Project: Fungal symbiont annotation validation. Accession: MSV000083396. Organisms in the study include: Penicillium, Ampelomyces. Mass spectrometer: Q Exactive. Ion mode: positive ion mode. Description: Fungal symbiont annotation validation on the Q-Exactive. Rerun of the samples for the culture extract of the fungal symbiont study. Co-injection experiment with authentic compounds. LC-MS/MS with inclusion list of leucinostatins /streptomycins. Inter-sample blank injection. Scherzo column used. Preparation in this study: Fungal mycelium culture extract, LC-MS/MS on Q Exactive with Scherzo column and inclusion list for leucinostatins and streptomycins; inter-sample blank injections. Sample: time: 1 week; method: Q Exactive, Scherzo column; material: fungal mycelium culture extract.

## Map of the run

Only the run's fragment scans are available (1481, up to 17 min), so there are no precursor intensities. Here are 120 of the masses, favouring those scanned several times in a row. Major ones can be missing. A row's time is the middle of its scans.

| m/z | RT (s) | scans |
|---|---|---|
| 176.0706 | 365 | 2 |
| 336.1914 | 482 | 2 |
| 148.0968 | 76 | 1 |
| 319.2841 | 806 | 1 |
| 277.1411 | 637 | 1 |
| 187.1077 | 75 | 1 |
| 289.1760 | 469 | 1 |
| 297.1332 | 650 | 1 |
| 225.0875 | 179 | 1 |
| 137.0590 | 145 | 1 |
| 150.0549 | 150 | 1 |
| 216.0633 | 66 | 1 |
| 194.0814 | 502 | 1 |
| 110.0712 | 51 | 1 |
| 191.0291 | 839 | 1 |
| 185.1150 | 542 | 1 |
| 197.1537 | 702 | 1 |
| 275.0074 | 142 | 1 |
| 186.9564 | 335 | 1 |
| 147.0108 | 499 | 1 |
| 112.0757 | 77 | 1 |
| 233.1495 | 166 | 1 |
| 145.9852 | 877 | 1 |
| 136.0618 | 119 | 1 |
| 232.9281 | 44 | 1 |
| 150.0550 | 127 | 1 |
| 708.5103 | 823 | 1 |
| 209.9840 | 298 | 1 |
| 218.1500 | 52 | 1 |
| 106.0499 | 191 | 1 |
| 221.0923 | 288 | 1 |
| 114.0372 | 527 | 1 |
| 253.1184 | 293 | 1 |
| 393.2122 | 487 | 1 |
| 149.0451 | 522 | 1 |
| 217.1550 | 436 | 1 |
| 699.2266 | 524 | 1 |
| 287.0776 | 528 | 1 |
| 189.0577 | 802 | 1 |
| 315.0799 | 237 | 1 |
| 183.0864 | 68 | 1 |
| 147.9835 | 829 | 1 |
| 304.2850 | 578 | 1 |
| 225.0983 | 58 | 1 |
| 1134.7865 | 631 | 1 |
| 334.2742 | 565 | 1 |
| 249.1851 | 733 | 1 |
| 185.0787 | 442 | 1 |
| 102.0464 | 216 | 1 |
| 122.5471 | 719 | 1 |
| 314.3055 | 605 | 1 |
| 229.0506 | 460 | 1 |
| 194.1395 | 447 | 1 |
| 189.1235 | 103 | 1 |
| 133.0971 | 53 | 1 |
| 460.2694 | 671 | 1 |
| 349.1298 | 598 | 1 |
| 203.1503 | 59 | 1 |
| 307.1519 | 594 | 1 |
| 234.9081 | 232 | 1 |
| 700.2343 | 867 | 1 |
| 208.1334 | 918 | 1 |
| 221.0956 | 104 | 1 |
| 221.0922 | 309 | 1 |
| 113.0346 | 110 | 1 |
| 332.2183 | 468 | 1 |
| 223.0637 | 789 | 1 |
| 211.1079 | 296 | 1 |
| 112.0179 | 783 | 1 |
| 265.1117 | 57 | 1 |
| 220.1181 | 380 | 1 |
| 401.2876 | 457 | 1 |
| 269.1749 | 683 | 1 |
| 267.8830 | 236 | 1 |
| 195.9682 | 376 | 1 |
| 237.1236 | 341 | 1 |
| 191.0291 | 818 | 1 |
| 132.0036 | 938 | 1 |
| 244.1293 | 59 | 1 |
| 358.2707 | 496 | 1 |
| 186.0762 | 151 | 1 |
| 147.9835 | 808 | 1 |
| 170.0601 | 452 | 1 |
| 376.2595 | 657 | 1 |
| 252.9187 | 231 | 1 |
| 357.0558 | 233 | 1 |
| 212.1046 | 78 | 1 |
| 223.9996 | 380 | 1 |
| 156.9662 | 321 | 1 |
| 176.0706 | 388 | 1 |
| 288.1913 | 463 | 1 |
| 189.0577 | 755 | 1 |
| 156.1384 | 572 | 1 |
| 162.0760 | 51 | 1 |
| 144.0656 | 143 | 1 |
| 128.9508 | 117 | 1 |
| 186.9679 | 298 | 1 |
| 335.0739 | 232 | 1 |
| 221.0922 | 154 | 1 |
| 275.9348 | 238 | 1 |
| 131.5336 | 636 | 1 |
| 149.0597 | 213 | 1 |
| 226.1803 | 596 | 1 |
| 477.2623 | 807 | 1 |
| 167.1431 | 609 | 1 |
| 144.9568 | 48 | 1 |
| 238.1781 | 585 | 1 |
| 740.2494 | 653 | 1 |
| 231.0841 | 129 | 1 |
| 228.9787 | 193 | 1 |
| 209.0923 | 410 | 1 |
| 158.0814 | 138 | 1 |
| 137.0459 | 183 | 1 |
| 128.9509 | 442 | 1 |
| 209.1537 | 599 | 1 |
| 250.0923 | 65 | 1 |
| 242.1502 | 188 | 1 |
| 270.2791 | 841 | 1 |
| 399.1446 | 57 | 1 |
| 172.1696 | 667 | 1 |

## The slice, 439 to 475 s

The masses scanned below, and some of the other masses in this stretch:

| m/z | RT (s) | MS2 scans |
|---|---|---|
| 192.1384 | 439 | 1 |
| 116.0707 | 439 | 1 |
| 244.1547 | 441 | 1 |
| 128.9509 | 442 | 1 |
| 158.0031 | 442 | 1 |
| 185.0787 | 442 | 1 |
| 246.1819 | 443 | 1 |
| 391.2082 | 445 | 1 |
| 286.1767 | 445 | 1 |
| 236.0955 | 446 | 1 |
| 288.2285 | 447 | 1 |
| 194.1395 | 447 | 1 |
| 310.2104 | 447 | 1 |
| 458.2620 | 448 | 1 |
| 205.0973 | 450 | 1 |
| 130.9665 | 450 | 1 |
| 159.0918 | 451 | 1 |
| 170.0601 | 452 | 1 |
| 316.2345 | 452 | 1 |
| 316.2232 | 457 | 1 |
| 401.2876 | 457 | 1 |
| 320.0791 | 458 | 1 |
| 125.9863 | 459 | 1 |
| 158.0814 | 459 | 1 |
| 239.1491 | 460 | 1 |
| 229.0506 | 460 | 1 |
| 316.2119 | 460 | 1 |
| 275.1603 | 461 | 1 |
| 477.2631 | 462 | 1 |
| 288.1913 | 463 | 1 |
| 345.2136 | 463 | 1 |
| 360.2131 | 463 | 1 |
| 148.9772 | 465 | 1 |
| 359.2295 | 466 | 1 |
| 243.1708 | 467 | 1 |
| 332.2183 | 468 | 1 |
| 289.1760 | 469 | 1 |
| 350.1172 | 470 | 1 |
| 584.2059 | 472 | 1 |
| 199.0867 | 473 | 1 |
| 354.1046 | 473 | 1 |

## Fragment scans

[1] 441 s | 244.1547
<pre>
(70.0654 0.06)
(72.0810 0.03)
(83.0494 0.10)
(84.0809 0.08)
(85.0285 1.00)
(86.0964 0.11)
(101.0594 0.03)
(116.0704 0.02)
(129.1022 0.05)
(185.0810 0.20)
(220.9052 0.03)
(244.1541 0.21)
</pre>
The ion is C12H22NO4+. Likely class: Fatty Acyls.
Annotated peaks: 70.0654 C4H8N+; 83.0494 C5H7O+; 84.0809 C5H10N+; 85.0285 C4H5O2+; 86.0964 C5H12N+; 185.0810 C9H13O4+; 244.1541 C12H22NO4+ precursor

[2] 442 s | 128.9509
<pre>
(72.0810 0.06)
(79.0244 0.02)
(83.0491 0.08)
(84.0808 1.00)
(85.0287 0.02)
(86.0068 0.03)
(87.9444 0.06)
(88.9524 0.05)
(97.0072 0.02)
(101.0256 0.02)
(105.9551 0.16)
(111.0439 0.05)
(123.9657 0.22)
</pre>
Unknown.

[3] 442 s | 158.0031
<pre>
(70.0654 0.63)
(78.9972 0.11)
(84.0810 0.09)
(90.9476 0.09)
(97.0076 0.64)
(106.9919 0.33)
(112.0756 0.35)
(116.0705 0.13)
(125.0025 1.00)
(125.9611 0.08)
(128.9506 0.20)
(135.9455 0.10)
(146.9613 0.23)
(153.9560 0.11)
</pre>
Unknown.

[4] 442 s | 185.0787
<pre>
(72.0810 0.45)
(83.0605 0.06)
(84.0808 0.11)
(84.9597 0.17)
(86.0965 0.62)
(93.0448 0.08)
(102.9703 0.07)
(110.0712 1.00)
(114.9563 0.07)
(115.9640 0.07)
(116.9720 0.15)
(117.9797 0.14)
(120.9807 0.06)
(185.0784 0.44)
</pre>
Low-mass fragments fit 110.0712 C5H8N3+, 93.0448 C5H5N2+, 83.0605 C4H7N2+. Often a marker: 110.0712 (histidine immonium); isomers are possible.

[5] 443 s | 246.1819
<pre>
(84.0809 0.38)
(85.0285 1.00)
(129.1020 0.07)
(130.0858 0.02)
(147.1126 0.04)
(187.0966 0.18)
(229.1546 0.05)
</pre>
Formula candidates: C11H24N3O3+, score 0.86. The first would be C11H23N3O3 as [M+H]+. Under C11H24N3O3+: fragment formulas: 229.1546 C11H21N2O3+, 129.1020 C6H13N2O+, 85.0285 C4H5O2+, 84.0809 C5H10N+.

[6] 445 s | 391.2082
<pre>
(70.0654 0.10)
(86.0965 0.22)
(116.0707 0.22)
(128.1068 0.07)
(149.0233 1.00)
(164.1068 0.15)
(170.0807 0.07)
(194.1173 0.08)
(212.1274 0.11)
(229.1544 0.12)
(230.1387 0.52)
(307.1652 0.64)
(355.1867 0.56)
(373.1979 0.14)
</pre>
Neutral losses: H2O to 373.1979, 2 H2O to 355.1867, C6H10O5 to 229.1544. Low-mass fragments fit 170.0807 C8H12NO3+, 164.1068 C10H14NO+, 128.1068 C7H14NO+, 116.0707 C5H10NO2+, 86.0965 C5H12N+, 70.0654 C4H8N+. Often a marker: 86.0965 (leucine or isoleucine immonium); isomers are possible.

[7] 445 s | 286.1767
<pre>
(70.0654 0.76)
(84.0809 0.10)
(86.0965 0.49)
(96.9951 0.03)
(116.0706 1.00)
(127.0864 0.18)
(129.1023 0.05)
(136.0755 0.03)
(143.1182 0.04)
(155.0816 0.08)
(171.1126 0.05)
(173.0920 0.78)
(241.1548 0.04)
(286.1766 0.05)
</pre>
Ion C13H24N3O4+, likely [M+H]+ of C13H23N3O4; structure open.
Annotated peaks: 70.0654 C4H8N+; 84.0809 C5H10N+; 86.0965 C5H12N+; 116.0706 C5H10NO2+; 127.0864 C6H11N2O+; 129.1023 C6H13N2O+; 155.0816 C7H11N2O2+; 171.1126 C8H15N2O2+; 173.0920 C7H13N2O3+; 286.1766 C13H24N3O4+ precursor
Ranked candidates for C13H23N3O4 [M+H]+: Gly-Pro-Ile, CCC(C)C(NC(=O)C1CCCN1C(=O)CN)C(=O)O 15%; Gly-Pro-Leu, CC(C)CC(NC(=O)C1CCCN1C(=O)CN)C(=O)O 10%; not listed 75%

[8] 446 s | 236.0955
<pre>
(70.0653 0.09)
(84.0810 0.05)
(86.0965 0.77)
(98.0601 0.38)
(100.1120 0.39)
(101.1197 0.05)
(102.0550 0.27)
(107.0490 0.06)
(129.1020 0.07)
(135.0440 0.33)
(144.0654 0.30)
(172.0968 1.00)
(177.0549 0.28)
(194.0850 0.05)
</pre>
Tentative composition C9H18NO4S+. The call may need more than this one scan.
Annotated peaks: 70.0653 C4H8N+; 84.0810 C5H10N+; 86.0965 C5H12N+; 98.0601 C5H8NO+; 100.1120 C6H14N+; 102.0550 C4H8NO2+; 107.0490 C7H7O+; 135.0440 C8H7O2+; 144.0654 C6H10NO3+; 172.0968 C8H14NO3+; 194.0850 C7H16NO3S+

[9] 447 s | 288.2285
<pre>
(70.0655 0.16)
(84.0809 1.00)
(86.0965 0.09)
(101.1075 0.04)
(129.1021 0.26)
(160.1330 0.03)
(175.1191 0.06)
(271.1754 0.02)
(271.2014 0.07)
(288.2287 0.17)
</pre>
Ion C14H30N3O3+, likely [M+H]+ of C14H29N3O3; structure open. Likely class: Carboxylic acids and derivatives.
Annotated peaks: 70.0655 C4H8N+; 84.0809 C5H10N+; 86.0965 C5H12N+; 129.1021 C6H13N2O+; 271.2014 C14H27N2O3+; 288.2287 C14H30N3O3+ precursor
Ranked candidates for C14H29N3O3 [M+H]+: CCOC(=O)C(CC(C)C)NC(=O)C(N)CCCCN 35%; CCOC(=O)C(NC(=O)C(N)CCCCN)C(C)CC (in silico) 4%; not listed 61%

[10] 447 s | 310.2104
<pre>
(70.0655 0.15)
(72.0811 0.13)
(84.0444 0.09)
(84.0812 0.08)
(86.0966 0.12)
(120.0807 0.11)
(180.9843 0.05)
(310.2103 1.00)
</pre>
Comes out with scan 9, and together they fit one molecule, C14H29N3O3, as [M+H]+ there and [M+Na]+ here. That would make the ion C14H29N3NaO3+.
Annotated peaks: 70.0655 C4H8N+; 72.0811 C4H10N+; 84.0444 C4H6NO+; 84.0812 C5H10N+; 86.0966 C5H12N+; 120.0807 C8H10N+; 310.2103 C14H29N3NaO3+ precursor

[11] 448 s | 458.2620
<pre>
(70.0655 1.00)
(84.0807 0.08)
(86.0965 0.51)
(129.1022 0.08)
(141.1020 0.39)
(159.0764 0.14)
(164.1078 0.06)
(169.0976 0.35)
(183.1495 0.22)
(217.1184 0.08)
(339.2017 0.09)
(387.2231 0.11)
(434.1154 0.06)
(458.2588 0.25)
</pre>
Ion C20H36N5O7+, likely [M+H]+ of C20H35N5O7; structure open. Likely class: Polypeptides.
Annotated peaks: 70.0655 C4H8N+; 84.0807 C5H10N+; 86.0965 C5H12N+; 129.1022 C6H13N2O+; 141.1020 C7H13N2O+; 159.0764 C6H11N2O3+; 164.1078 C10H14NO+; 169.0976 C8H13N2O2+; 183.1495 C10H19N2O+; 217.1184 C9H17N2O4+; 339.2017 C16H27N4O4+; 387.2231 C17H31N4O6+; 458.2588 C20H36N5O7+ precursor

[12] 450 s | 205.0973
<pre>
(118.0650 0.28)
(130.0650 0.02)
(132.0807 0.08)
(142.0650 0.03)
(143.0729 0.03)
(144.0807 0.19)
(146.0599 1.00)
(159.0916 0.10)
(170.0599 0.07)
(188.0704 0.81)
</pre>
C11H12N2O2, seen as [M+H]+. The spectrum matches Tryptophan, NC(Cc1c[nH]c2ccccc12)C(=O)O (MSI level 2). Ambiguous: O=C(O)CNCc1c[nH]c2ccccc12 fits too. Class: Organoheterocyclic compounds > Indoles and derivatives.
Annotated peaks: 118.0650 C8H8N+; 130.0650 C9H8N+; 132.0807 C9H10N+; 142.0650 C10H8N+; 144.0807 C10H10N+; 146.0599 C9H8NO+; 159.0916 C10H11N2+; 170.0599 C11H8NO+; 188.0704 C11H10NO2+

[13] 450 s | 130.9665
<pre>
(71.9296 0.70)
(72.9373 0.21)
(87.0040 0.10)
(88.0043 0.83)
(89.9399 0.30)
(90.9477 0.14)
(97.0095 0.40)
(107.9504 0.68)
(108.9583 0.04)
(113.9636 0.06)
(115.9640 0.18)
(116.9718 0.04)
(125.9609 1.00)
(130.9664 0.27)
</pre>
Likely inorganic or metal-containing ion.

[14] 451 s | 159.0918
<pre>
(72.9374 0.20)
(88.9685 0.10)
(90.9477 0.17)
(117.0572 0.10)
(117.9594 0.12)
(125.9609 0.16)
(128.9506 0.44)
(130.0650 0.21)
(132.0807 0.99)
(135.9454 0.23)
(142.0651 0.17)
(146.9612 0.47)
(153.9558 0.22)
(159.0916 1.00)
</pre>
The ion is C10H11N2+.

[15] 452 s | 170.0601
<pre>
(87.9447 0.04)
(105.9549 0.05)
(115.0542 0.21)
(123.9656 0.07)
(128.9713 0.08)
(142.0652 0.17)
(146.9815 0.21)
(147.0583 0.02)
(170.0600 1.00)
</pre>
The ion is C11H8NO+.

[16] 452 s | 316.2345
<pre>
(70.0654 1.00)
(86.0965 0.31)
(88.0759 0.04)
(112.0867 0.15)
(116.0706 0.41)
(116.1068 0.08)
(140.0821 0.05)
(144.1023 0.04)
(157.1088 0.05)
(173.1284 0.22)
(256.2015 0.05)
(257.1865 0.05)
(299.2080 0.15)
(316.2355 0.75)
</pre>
Ion C14H30N5O3+, likely [M+H]+ of C14H29N5O3; structure open. Likely class: Carboxylic acids and derivatives.
Annotated peaks: 70.0654 C4H8N+; 86.0965 C5H12N+; 88.0759 C4H10NO+; 112.0867 C5H10N3+; 116.0706 C5H10NO2+; 116.1068 C6H14NO+; 140.0821 C6H10N3O+; 144.1023 C7H14NO2+; 157.1088 C6H13N4O+; 173.1284 C8H17N2O2+; 256.2015 C13H26N3O2+; 257.1865 C13H25N2O3+; 299.2080 C14H27N4O3+; 316.2355 C14H30N5O3+ precursor
Ranked candidates for C14H29N5O3 [M+H]+: CCOC(=O)C(NC(=O)C(N)CCCN=C(N)N)C(C)CC (in silico) 13%; not listed 87%

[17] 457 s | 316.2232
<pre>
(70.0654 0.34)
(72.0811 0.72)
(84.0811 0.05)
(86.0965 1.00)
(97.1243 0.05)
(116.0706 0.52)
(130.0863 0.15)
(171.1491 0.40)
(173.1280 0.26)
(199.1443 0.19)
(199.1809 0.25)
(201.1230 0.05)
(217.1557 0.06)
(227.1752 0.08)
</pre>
Ion C15H30N3O4+, likely [M+H]+ of C15H29N3O4; structure open.
Annotated peaks: 70.0654 C4H8N+; 72.0811 C4H10N+; 84.0811 C5H10N+; 86.0965 C5H12N+; 116.0706 C5H10NO2+; 130.0863 C6H12NO2+; 171.1491 C9H19N2O+; 173.1280 C8H17N2O2+; 199.1443 C10H19N2O2+; 199.1809 C11H23N2O+; 201.1230 C9H17N2O3+; 217.1557 C10H21N2O3+; 227.1752 C12H23N2O2+

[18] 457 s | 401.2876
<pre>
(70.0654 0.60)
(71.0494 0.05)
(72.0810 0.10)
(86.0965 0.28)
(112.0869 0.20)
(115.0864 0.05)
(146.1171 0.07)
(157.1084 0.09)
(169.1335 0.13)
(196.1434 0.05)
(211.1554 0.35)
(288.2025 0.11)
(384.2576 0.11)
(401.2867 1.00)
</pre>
Ion C18H37N6O4+, likely [M+H]+ of C18H36N6O4; structure open. Likely class: Polypeptides.
Annotated peaks: 70.0654 C4H8N+; 71.0494 C4H7O+; 72.0810 C4H10N+; 86.0965 C5H12N+; 112.0869 C5H10N3+; 115.0864 C5H11N2O+; 146.1171 C7H16NO2+; 157.1084 C6H13N4O+; 169.1335 C9H17N2O+; 211.1554 C10H19N4O+; 288.2025 C12H26N5O3+; 401.2867 C18H37N6O4+ precursor

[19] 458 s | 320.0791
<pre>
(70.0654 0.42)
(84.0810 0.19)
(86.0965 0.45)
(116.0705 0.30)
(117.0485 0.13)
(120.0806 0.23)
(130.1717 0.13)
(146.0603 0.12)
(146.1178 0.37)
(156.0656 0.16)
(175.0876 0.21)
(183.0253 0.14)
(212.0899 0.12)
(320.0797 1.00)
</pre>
Low-mass fragments fit 156.0656 C7H10NO3+, 146.1178 C7H16NO2+, 120.0806 C8H10N+, 116.0705 C5H10NO2+, 86.0965 C5H12N+, 84.0810 C5H10N+, 70.0654 C4H8N+. Often a marker: 120.0806 (phenylalanine immonium), 86.0965 (leucine or isoleucine immonium), 84.0810 (lysine or pipecolate immonium); isomers are possible. Formula candidates: C12H18NO7S+, score 0.08.

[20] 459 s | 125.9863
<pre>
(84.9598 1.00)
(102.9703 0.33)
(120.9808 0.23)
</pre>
Probably not a sample metabolite as such: calcium adduct ion, CaC3H4NO2+.

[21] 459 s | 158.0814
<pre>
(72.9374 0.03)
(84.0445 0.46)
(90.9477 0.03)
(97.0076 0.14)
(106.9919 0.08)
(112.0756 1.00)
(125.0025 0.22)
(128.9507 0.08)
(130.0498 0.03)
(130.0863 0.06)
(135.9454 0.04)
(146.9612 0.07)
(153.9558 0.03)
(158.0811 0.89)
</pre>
The ion is C7H12NO3+.
Annotated peaks: 84.0445 C4H6NO+; 112.0756 C6H10NO+; 130.0863 C6H12NO2+; 158.0811 C7H12NO3+ precursor

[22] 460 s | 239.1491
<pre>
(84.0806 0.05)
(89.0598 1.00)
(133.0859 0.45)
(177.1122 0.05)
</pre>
[M+H]+ of C10H22O6; best candidate, uncertain: pentaethylene glycol, OCCOCCOCCOCCOCCO.
Annotated peaks: 89.0598 C4H9O2+; 133.0859 C6H13O3+; 177.1122 C8H17O4+
Ranked candidates for C10H22O6 [M+H]+: pentaethylene glycol, OCCOCCOCCOCCOCCO 58%; not listed 42%

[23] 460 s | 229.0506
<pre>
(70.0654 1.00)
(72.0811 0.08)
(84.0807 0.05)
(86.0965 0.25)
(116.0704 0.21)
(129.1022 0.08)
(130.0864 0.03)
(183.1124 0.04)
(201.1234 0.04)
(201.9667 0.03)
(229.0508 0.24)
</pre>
Low-mass fragments fit 72.0811 C4H10N+, 70.0654 C4H8N+. Often a marker: 70.0654 (proline immonium); isomers are possible.

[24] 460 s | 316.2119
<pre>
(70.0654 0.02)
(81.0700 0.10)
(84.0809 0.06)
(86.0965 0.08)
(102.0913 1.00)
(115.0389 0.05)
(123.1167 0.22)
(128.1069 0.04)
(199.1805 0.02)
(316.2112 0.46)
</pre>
Ion C16H30NO5+, likely [M+H]+ of C16H29NO5; structure open. Likely class: Fatty Acyls.
Annotated peaks: 81.0700 C6H9+; 84.0809 C5H10N+; 86.0965 C5H12N+; 102.0913 C5H12NO+; 115.0389 C5H7O3+; 123.1167 C9H15+; 316.2112 C16H30NO5+ precursor
Ranked candidates for C16H29NO5 [M+H]+: COC(=O)CCC(=O)OCCN1C(C)(C)CC(O)CC1(C)C 11%; CC1(C)CC(OC(=O)CCCC(=O)O)CC(C)(C)N1CCO (in silico) 3%; COC(=O)CCC(=O)OC1CC(C)(C)N(CCO)C(C)(C)C1 (in silico) 3%; not listed 83%

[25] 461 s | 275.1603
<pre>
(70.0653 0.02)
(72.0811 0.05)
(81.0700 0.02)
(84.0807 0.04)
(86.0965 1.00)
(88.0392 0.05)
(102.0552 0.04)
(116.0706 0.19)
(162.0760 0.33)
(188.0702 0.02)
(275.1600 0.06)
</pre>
Ion C12H23N2O5+, likely [M+H]+ of C12H22N2O5; structure open. Likely class: Carboxylic acids and derivatives.
Annotated peaks: 72.0811 C4H10N+; 86.0965 C5H12N+; 88.0392 C3H6NO2+; 116.0706 C5H10NO2+; 162.0760 C6H12NO4+; 275.1600 C12H23N2O5+ precursor

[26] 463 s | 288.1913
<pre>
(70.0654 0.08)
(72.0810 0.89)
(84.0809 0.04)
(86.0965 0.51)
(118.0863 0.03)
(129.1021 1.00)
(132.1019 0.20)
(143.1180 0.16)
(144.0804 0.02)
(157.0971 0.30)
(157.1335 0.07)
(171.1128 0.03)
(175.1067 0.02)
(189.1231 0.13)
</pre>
Ion C13H26N3O4+, likely [M+H]+ of C13H25N3O4; structure open. Likely class: Carboxylic acids and derivatives.
Annotated peaks: 70.0654 C4H8N+; 72.0810 C4H10N+; 86.0965 C5H12N+; 129.1021 C6H13N2O+; 132.1019 C6H14NO2+; 143.1180 C7H15N2O+; 157.0971 C7H13N2O2+; 157.1335 C8H17N2O+; 189.1231 C8H17N2O3+
Ranked candidates for C13H25N3O4 [M+H]+: Gly-Val-Leu, CC(C)CC(NC(=O)C(NC(=O)CN)C(C)C)C(=O)O 32%; Gly-Val-Ile, CCC(C)C(NC(=O)C(NC(=O)CN)C(C)C)C(=O)O 7%; not listed 61%

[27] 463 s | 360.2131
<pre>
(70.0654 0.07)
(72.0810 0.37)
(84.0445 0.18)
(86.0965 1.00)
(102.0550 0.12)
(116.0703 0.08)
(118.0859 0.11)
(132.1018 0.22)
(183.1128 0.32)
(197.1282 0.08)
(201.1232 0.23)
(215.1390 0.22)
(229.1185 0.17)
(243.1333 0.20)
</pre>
[M+H]+ of C16H29N3O6; a weak lead is Glu-Val-Ile, CCC(C)C(NC(=O)C(NC(=O)C(N)CCC(=O)O)C(C)C)C(=O)O or something close to it.
Annotated peaks: 70.0654 C4H8N+; 72.0810 C4H10N+; 84.0445 C4H6NO+; 86.0965 C5H12N+; 102.0550 C4H8NO2+; 116.0703 C5H10NO2+; 118.0859 C5H12NO2+; 132.1018 C6H14NO2+; 183.1128 C9H15N2O2+; 197.1282 C10H17N2O2+; 201.1232 C9H17N2O3+; 215.1390 C10H19N2O3+; 229.1185 C10H17N2O4+; 243.1333 C11H19N2O4+
Ranked candidates for C16H29N3O6 [M+H]+: Glu-Val-Ile, CCC(C)C(NC(=O)C(NC(=O)C(N)CCC(=O)O)C(C)C)C(=O)O 25%; Glu-Val-Leu, CC(C)CC(NC(=O)C(NC(=O)C(N)CCC(=O)O)C(C)C)C(=O)O 13%; not listed 62%

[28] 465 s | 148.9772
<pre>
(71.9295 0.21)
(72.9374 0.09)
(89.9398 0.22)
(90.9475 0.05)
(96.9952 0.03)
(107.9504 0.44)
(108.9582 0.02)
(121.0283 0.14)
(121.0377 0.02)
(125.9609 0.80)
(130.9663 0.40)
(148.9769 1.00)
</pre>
Likely inorganic or metal-containing ion.

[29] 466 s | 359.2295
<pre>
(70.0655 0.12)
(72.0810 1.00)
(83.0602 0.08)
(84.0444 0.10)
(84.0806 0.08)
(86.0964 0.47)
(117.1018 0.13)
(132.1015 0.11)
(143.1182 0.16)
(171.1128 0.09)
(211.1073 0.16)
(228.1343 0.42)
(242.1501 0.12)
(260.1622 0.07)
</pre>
Ion C16H31N4O5+, likely [M+H]+ of C16H30N4O5; structure open.
Annotated peaks: 70.0655 C4H8N+; 72.0810 C4H10N+; 83.0602 C4H7N2+; 84.0444 C4H6NO+; 84.0806 C5H10N+; 86.0964 C5H12N+; 117.1018 C5H13N2O+; 132.1015 C6H14NO2+; 143.1182 C7H15N2O+; 171.1128 C8H15N2O2+; 211.1073 C10H15N2O3+; 228.1343 C10H18N3O3+; 242.1501 C11H20N3O3+

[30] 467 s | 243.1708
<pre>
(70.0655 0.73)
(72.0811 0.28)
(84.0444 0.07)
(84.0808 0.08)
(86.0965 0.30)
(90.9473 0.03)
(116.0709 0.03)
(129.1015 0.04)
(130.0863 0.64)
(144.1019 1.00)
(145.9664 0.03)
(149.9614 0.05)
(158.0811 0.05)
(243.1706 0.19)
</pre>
Ion C12H23N2O3+, likely [M+H]+ of C12H22N2O3; structure open. Likely class: Carboxylic acids and derivatives.
Annotated peaks: 70.0655 C4H8N+; 72.0811 C4H10N+; 84.0444 C4H6NO+; 84.0808 C5H10N+; 86.0965 C5H12N+; 129.1015 C6H13N2O+; 130.0863 C6H12NO2+; 144.1019 C7H14NO2+; 158.0811 C7H12NO3+; 243.1706 C12H23N2O3+ precursor

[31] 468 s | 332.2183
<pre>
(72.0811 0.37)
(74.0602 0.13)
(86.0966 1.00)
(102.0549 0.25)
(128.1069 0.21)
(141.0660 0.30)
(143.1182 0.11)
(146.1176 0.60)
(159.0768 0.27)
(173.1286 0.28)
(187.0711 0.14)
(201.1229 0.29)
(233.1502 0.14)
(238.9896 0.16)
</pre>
Ion C15H30N3O5+, likely [M+H]+ of C15H29N3O5; structure open.
Annotated peaks: 72.0811 C4H10N+; 74.0602 C3H8NO+; 86.0966 C5H12N+; 102.0549 C4H8NO2+; 128.1069 C7H14NO+; 141.0660 C6H9N2O2+; 143.1182 C7H15N2O+; 146.1176 C7H16NO2+; 159.0768 C6H11N2O3+; 173.1286 C8H17N2O2+; 187.0711 C7H11N2O4+; 201.1229 C9H17N2O3+; 233.1502 C10H21N2O4+
Ranked candidates for C15H29N3O5 [M+H]+: Ser-Ile-Ile, CCC(C)C(NC(=O)C(NC(=O)C(N)CO)C(C)CC)C(=O)O 7%; Thr-Val-Leu, CC(C)CC(NC(=O)C(NC(=O)C(N)C(C)O)C(C)C)C(=O)O 4%; not listed 89%

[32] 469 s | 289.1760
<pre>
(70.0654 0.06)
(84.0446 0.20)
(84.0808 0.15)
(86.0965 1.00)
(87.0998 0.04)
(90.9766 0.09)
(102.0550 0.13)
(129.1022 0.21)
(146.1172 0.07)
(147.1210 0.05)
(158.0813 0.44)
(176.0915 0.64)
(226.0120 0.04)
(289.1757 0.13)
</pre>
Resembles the [M+H]+ spectrum of Leu-Glu (CC(C)CC(N)C(=O)NC(CCC(=O)O)C(=O)O, m/z 261.1445); the precursor differs by +C2H4. That gives C13H24N2O5 ([M+H]+). The scaffold is a hypothesis.
Annotated peaks: 70.0654 C4H8N+; 84.0446 C4H6NO+; 84.0808 C5H10N+; 86.0965 C5H12N+; 102.0550 C4H8NO2+; 129.1022 C6H13N2O+; 146.1172 C7H16NO2+; 158.0813 C7H12NO3+; 176.0915 C7H14NO4+; 289.1757 C13H25N2O5+ precursor

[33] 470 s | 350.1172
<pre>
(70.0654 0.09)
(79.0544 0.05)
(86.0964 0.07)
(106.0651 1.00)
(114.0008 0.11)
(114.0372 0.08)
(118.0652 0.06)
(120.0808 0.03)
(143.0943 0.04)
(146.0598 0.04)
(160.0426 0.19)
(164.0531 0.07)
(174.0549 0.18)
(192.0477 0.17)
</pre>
[M+H]+ of Ampicillin (C16H19N3O4S); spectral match. CC1(C)SC2C(N=C(O)C(N)c3ccccc3)C(=O)N2C1C(=O)O. (Organoheterocyclic compounds / Lactams).
Annotated peaks: 70.0654 C4H8N+; 79.0544 C6H7+ (piece *c1ccccc1); 106.0651 C7H8N+ (piece *C(N)c1ccccc1); 114.0008 C4H4NOS+; 114.0372 C5H8NS+; 118.0652 C8H8N+; 146.0598 C9H8NO+; 160.0426 C6H10NO2S+; 164.0531 C9H10NS+; 174.0549 C10H8NO2+; 192.0477 C10H10NOS+

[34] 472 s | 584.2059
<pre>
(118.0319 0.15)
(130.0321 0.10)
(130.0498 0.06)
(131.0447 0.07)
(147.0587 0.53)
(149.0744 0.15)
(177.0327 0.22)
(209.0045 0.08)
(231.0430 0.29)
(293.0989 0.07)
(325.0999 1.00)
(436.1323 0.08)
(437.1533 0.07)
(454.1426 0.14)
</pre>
Ion C21H38N5O10S2+, likely [M+H]+ of C21H37N5O10S2; structure open.
Annotated peaks: 118.0319 C4H8NOS+; 130.0321 C5H8NOS+; 130.0498 C5H8NO3+; 131.0447 C4H7N2O3+; 147.0587 C5H11N2OS+; 149.0744 C5H13N2OS+; 231.0430 C8H11N2O4S+; 436.1323 C15H26N5O6S2+; 437.1533 C16H29N4O6S2+; 454.1426 C15H28N5O7S2+
Ranked candidates for C21H37N5O10S2 [M+H]+: CC(C)(CO)C(O)C(=O)NCCC(=O)NCCSSCC(NC(=O)CCC(N)C(=O)O)C(=O)NCC(=O)O (in silico) 23%; not listed 77%

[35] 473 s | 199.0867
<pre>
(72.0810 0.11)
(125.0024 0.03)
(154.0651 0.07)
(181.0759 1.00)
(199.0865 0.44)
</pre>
Ion C12H11N2O+, likely [M+H]+ of C12H10N2O; structure open.
Annotated peaks: 154.0651 C11H8N+; 181.0759 C12H9N2+; 199.0865 C12H11N2O+ precursor
Ranked candidates for C12H10N2O [M+H]+: OCc1nccc2c1[nH]c1ccccc12 18%; 9H-pyrido[3,4-b]indol-3-ylmethanol, OCc1cc2c(cn1)[nH]c1ccccc12 9%; not listed 73%

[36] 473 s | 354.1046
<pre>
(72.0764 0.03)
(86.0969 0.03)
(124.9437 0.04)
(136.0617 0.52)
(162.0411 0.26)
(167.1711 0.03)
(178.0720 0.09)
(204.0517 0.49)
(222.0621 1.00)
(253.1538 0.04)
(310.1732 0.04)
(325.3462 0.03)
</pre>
Neutral losses: C5H8O4 to 222.0621. Formula candidates: C13H16N5O7+, score 0.88. The first would be C13H15N5O7 as [M+H]+. Under C13H16N5O7+: peaks explained: 222.0621 C8H8N5O3+, 204.0517 C8H6N5O2+, 162.0411 C6H4N5O+, 136.0617 C5H6N5+.

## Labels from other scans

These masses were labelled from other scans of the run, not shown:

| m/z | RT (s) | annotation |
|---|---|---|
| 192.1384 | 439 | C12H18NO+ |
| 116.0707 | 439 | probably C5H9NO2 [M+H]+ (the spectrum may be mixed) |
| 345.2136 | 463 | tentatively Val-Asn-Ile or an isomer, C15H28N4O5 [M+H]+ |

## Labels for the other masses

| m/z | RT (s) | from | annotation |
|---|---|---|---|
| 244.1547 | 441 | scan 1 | C12H22NO4+ |
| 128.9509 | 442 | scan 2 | unlabelled |
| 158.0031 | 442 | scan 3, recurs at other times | unlabelled (perhaps background, or a peak's tail) |
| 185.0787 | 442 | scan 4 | unlabelled |
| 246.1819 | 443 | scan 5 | unlabelled |
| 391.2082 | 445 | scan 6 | unlabelled |
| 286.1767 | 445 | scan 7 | probably C13H23N3O4 [M+H]+ |
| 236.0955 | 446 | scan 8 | tentatively C9H18NO4S+ |
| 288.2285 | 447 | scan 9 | probably C14H29N3O3 [M+H]+ |
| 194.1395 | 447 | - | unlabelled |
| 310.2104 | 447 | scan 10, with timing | probably [M+Na]+ of the molecule that gives 288.2285 (C14H29N3O3) |
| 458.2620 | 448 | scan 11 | probably C20H35N5O7 [M+H]+ |
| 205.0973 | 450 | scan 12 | putatively Tryptophan or an isomer, C11H12N2O2 [M+H]+ |
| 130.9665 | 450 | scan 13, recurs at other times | probably an inorganic or metal-containing ion (perhaps background, or a peak's tail) |
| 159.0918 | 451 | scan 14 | probably C10H11N2+ |
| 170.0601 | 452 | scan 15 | probably C11H8NO+ |
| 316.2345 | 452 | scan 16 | probably C14H29N5O3 [M+H]+ |
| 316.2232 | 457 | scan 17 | probably C15H29N3O4 [M+H]+ |
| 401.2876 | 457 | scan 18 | probably C18H36N6O4 [M+H]+ |
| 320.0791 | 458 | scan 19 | unlabelled |
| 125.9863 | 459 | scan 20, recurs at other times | probably a calcium adduct ion (perhaps background, or a peak's tail) |
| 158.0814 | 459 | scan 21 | C7H12NO3+ |
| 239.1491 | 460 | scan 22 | tentatively pentaethylene glycol, C10H22O6 [M+H]+, usually a lab contaminant |
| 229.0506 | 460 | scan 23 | unlabelled |
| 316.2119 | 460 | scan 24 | probably C16H29NO5 [M+H]+ |
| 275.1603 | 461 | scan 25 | probably C12H22N2O5 [M+H]+ |
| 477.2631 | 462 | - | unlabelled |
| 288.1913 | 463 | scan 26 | probably C13H25N3O4 [M+H]+ |
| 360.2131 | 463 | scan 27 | tentatively Glu-Val-Ile or an isomer, C16H29N3O6 [M+H]+ |
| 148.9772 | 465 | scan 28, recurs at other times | probably an inorganic or metal-containing ion (perhaps background, or a peak's tail) |
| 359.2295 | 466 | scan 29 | probably C16H30N4O5 [M+H]+ |
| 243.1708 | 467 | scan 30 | probably C12H22N2O3 [M+H]+ |
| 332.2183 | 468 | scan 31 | probably C15H29N3O5 [M+H]+ |
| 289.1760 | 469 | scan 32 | probably C13H24N2O5 [M+H]+ |
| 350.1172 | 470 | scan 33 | putatively Ampicillin, C16H19N3O4S [M+H]+ |
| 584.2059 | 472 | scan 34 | probably C21H37N5O10S2 [M+H]+ |
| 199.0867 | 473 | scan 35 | probably C12H10N2O [M+H]+ |
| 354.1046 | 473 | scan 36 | unlabelled |

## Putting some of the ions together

- At 447 s, 2 masses probably come from one molecule, C14H29N3O3: 288.2285 [M+H]+ and 310.2104 [M+Na]+.